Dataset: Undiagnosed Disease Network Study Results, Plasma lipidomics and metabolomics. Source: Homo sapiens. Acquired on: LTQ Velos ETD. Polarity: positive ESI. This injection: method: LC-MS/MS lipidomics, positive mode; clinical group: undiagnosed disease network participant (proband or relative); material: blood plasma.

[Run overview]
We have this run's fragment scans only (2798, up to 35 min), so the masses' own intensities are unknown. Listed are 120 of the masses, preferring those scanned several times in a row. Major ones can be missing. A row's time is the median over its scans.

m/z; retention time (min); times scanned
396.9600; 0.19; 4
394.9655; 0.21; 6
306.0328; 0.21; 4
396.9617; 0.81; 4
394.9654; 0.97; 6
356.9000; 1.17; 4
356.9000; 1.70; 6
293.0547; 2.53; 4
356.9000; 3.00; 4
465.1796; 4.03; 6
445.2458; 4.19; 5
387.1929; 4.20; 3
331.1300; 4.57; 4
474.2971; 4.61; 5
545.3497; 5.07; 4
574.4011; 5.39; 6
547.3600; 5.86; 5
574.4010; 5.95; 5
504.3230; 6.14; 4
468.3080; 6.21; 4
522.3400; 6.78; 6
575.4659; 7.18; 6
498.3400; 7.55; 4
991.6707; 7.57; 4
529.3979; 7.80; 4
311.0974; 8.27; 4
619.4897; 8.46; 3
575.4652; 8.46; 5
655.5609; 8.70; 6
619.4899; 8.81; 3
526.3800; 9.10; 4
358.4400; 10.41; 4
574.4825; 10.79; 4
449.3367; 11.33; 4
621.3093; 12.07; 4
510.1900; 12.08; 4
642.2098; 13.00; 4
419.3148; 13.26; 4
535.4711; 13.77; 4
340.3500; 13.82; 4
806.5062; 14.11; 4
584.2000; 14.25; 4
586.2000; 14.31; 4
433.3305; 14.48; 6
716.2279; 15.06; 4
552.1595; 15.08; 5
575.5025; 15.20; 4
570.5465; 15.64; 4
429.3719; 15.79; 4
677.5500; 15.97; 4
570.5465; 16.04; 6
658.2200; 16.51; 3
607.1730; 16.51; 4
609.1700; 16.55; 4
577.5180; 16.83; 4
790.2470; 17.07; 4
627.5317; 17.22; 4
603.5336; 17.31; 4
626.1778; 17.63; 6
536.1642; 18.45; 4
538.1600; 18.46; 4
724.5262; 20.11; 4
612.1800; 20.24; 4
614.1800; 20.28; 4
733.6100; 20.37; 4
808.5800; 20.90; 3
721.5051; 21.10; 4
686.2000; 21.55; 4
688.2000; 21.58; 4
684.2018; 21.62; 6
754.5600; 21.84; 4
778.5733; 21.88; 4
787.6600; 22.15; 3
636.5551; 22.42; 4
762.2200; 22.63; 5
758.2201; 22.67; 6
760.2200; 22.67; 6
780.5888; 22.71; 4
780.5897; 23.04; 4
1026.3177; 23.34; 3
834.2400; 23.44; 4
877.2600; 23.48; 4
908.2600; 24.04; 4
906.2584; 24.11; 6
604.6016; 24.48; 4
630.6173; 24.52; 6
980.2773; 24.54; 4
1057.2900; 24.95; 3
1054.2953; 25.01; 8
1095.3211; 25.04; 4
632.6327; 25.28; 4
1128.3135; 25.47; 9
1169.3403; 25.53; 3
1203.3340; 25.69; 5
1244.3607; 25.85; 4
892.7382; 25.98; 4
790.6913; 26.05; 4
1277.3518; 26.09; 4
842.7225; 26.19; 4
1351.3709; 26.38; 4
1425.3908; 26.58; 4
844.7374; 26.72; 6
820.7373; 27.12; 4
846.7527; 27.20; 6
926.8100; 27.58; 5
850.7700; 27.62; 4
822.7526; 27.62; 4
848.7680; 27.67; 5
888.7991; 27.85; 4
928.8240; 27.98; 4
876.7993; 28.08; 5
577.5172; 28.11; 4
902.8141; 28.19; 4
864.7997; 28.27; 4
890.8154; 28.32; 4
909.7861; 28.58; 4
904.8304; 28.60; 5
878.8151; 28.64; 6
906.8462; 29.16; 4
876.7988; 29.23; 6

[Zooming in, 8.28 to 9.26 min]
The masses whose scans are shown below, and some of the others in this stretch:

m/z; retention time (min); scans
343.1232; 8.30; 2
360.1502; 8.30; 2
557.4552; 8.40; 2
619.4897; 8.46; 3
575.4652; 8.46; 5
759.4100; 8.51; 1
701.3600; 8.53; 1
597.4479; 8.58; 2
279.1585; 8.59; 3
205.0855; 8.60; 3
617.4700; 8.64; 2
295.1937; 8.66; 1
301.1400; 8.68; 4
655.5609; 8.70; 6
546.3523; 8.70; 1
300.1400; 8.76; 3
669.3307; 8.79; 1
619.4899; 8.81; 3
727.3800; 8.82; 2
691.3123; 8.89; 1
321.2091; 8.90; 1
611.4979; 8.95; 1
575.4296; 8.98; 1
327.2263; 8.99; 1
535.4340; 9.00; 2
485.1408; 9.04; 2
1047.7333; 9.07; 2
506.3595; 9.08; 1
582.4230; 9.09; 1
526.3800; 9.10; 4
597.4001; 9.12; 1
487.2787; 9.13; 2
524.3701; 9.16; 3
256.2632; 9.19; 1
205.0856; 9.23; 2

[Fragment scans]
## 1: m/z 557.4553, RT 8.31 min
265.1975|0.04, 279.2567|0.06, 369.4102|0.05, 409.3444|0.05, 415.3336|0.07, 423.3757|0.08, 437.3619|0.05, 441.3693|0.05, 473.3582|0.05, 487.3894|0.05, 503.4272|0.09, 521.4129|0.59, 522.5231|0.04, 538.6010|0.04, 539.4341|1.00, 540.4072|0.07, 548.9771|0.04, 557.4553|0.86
Ion formula C36H61O4+; adduct and structure open. Another ion of the same compound would help confirm this. Much of the strong signal is not assigned to this ion.

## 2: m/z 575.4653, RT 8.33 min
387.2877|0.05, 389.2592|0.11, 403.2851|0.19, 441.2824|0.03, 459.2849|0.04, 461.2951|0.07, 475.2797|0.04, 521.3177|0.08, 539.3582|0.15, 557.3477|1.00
Ion formula C36H63O5+; adduct and structure open. A better scan would help confirm this. Much of the strong signal is not assigned to this ion.

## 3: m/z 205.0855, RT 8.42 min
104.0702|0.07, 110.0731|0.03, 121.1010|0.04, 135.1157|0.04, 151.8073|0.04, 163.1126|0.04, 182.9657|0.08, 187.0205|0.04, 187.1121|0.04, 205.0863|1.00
Tentative composition C12H13O3+. A better scan would help confirm this.

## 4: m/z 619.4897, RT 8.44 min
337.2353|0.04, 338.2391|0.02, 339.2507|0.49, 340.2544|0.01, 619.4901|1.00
Tentative composition C36H68NaO6+. (p = 0.61).
Peaks:
- 337.2353: C18H34NaO4+
- 339.2507: C18H36NaO4+
- 619.4901: precursor

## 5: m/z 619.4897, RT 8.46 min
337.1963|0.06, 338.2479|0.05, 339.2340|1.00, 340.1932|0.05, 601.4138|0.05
Tentative composition C36H68NaO6+. A better scan would help confirm this.

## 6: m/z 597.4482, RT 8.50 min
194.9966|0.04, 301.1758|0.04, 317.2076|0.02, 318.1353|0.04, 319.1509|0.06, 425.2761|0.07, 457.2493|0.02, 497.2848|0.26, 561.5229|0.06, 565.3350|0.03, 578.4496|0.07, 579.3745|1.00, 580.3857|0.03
Ion formula C36H62NaO5+; adduct and structure open. Another ion of the same compound would help confirm this.

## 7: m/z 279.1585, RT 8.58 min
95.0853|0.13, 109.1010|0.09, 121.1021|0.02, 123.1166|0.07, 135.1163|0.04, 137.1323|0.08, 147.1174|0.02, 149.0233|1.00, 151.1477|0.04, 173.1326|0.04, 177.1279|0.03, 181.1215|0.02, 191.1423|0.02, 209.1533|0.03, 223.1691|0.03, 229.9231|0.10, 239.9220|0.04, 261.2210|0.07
Likely formula C16H22O4 ([M+H]+, ion C16H23O4+). (p = 0.94). Class: Benzene and substituted derivatives.
Peaks:
- 95.0853: C7H11+
- 109.1010: C8H13+
- 123.1166: C9H15+
- 137.1323: C10H17+
- 149.0233: C8H5O3+

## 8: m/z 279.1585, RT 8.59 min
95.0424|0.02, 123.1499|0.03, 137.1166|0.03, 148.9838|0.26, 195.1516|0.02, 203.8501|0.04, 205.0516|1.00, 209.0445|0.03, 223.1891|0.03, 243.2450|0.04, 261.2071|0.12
Ion formula C16H23O4+; adduct and structure open. A better scan would help confirm this. Much of the strong signal is not assigned to this ion.

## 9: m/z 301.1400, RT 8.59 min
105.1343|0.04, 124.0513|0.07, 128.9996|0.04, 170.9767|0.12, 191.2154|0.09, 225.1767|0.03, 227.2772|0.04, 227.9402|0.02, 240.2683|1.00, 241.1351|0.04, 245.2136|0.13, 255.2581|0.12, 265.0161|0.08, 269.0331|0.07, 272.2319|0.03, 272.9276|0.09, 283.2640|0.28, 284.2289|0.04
Ion formula C16H22NaO4+; adduct and structure open. Another ion of the same compound would help confirm this. Much of the strong signal is not assigned to this ion.

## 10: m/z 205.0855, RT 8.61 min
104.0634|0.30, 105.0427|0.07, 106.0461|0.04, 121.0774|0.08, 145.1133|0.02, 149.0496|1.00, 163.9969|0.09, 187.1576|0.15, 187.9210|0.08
Tentative composition C12H13O3+. A better scan would help confirm this. Much of the strong signal is not assigned to this ion.

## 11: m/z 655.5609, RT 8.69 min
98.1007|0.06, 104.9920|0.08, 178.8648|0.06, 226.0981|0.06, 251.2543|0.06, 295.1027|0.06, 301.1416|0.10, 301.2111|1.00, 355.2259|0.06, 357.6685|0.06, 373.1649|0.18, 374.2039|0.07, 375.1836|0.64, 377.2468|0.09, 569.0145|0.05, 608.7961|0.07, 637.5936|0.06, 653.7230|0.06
Tentative composition C38H75N2O6+. A better scan would help confirm this. (p = 0.74).
Peaks:
- 301.2111: C15H29N2O4+
- 355.2259: C23H31O3+

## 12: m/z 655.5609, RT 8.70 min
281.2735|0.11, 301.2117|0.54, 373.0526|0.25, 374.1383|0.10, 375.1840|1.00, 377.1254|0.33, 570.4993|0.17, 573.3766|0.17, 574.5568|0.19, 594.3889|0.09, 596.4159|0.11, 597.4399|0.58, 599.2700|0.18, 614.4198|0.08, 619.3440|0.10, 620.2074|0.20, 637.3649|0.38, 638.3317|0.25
Tentative composition C38H75N2O6+. A better scan would help confirm this. Much of the strong signal is not assigned to this ion.

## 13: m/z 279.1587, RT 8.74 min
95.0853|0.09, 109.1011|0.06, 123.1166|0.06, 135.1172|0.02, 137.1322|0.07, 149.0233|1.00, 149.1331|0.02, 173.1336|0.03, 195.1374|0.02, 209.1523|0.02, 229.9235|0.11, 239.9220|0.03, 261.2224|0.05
Likely formula C16H22O4 ([M+H]+, ion C16H23O4+). (p = 0.95).
Peaks:
- 95.0853: C7H11+
- 109.1011: C8H13+
- 123.1166: C9H15+
- 137.1322: C10H17+
- 149.0233: C8H5O3+

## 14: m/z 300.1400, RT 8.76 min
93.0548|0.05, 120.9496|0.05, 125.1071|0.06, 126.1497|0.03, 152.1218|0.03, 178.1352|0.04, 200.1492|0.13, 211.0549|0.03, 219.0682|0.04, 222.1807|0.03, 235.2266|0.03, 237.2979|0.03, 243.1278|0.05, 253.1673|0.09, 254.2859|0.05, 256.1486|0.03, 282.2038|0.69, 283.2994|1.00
Low-mass fragments fit 93.0548 C3H9O3+.

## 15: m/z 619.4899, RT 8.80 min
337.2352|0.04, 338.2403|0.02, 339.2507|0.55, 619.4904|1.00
Tentative composition C36H68NaO6+. A better scan would help confirm this. (p = 0.88).
Peaks:
- 337.2352: C18H34NaO4+
- 339.2507: C18H36NaO4+
- 619.4904: precursor

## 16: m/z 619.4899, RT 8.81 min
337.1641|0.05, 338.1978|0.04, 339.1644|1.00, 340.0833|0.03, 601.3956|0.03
Tentative composition C36H68NaO6+. A better scan would help confirm this. Much of the strong signal is not assigned to this ion.

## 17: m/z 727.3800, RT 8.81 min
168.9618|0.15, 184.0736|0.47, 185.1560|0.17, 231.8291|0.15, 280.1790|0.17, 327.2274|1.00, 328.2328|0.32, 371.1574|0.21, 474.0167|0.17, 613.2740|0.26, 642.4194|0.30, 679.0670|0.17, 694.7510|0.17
Ranked ion formulas (unconfirmed): C34H60N2NaO11S+ 0.28.

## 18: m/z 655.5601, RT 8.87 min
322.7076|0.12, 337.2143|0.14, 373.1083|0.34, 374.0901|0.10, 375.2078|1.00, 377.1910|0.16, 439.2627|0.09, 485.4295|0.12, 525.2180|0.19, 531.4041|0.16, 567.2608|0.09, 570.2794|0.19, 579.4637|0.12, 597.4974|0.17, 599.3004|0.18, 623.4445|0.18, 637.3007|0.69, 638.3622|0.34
Tentative composition C38H75N2O6+. A better scan would help confirm this. Much of the strong signal is not assigned to this ion.

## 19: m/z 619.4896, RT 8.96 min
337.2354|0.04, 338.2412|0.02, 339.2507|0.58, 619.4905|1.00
Tentative composition C36H68NaO6+. A better scan would help confirm this. (p = 0.88).
Peaks:
- 337.2354: C18H34NaO4+
- 339.2507: C18H36NaO4+
- 619.4905: precursor

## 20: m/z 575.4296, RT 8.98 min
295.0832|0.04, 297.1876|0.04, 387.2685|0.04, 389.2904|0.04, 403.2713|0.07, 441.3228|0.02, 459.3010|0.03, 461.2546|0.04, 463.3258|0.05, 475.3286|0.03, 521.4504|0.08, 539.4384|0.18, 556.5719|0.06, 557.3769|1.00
Tentative composition C35H59O6+.

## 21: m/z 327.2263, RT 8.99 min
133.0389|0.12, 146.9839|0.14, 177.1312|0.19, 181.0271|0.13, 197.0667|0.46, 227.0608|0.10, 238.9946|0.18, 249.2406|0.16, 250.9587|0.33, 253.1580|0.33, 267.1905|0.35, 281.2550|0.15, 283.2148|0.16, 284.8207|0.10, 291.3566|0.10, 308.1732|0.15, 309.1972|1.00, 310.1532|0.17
Not annotated.

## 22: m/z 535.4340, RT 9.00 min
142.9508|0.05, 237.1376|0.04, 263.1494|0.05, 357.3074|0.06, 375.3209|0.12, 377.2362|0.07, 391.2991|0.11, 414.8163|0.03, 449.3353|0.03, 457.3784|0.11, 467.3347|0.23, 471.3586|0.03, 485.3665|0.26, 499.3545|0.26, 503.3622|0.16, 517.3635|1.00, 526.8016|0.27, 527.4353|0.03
Tentative composition C33H59O5+. A better scan would help confirm this. Much of the strong signal is not assigned to this ion.

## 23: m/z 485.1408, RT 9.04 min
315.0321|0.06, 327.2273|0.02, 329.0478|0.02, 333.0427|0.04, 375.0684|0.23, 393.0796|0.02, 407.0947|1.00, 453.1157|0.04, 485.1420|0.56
Precursor loses C6H6 to 407.0947. Ranked ion formulas (unconfirmed): C21H29N2O7S2+ 0.09.

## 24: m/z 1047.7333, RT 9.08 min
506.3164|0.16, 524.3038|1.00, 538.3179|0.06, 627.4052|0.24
Tentative composition C52H109N2O14P2+. A better scan would help confirm this. Much of the strong signal is not assigned to this ion.

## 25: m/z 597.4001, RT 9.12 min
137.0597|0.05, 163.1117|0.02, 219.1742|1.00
Ranked ion formulas (unconfirmed): C34H53N4O5+ 0.17; C33H57O9+ 0.09.

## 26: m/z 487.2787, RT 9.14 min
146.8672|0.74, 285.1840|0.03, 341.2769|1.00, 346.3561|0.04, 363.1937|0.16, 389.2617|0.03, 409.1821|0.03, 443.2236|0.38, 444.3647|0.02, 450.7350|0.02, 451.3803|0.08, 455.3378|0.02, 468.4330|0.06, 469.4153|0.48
Tentative composition C23H45NaO7P+. A better scan would help confirm this.

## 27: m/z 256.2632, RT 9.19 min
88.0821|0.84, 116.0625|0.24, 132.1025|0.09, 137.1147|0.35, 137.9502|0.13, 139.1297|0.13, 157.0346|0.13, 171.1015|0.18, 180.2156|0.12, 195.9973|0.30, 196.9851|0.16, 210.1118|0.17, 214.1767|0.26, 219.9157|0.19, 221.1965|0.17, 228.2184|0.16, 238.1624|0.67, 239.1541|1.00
Tentative composition C16H34NO+. A better scan would help confirm this. Much of the strong signal is not assigned to this ion.

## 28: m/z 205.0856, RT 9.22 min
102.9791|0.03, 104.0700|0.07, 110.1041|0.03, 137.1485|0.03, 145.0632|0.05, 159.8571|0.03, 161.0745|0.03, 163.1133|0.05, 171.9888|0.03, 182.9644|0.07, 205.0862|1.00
Tentative composition C12H13O3+. A better scan would help confirm this.

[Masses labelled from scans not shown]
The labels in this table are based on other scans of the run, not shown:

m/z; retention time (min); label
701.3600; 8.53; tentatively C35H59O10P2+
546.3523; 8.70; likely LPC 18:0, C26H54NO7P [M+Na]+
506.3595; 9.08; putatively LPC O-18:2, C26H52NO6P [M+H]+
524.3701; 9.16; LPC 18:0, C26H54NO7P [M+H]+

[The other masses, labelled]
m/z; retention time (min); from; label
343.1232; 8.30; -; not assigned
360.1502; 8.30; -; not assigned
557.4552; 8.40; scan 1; probably C36H61O4+ (the spectrum may be mixed)
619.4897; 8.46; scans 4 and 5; tentatively C36H68NaO6+
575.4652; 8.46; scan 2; probably C36H63O5+ (the spectrum may be mixed)
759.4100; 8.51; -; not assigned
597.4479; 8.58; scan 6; probably C36H62NaO5+
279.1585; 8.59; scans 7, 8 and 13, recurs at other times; probably C16H22O4 [M+H]+ (perhaps background, or a peak's tail)
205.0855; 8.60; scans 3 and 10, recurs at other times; tentatively C12H13O3+ (perhaps background, or a peak's tail)
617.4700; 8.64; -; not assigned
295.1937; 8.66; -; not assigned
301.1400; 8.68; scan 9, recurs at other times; probably C16H22NaO4+ (the spectrum may be mixed) (perhaps background, or a peak's tail)
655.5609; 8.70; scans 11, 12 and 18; tentatively C38H75N2O6+
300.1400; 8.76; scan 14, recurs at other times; not assigned (perhaps background, or a peak's tail)
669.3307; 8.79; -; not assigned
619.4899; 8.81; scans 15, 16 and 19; tentatively C36H68NaO6+
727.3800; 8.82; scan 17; not assigned
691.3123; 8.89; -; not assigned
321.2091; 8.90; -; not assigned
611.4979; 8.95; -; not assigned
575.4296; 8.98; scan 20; tentatively C35H59O6+
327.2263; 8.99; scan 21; not assigned
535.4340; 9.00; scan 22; tentatively C33H59O5+ (the spectrum may be mixed)
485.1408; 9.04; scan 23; not assigned
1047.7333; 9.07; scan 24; tentatively C52H109N2O14P2+ (the spectrum may be mixed)
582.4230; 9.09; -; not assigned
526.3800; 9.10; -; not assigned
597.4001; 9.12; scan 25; not assigned
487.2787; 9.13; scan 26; tentatively C23H45NaO7P+
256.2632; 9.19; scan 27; tentatively C16H34NO+ (the spectrum may be mixed)
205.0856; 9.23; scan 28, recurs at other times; tentatively C12H13O3+ (perhaps background, or a peak's tail)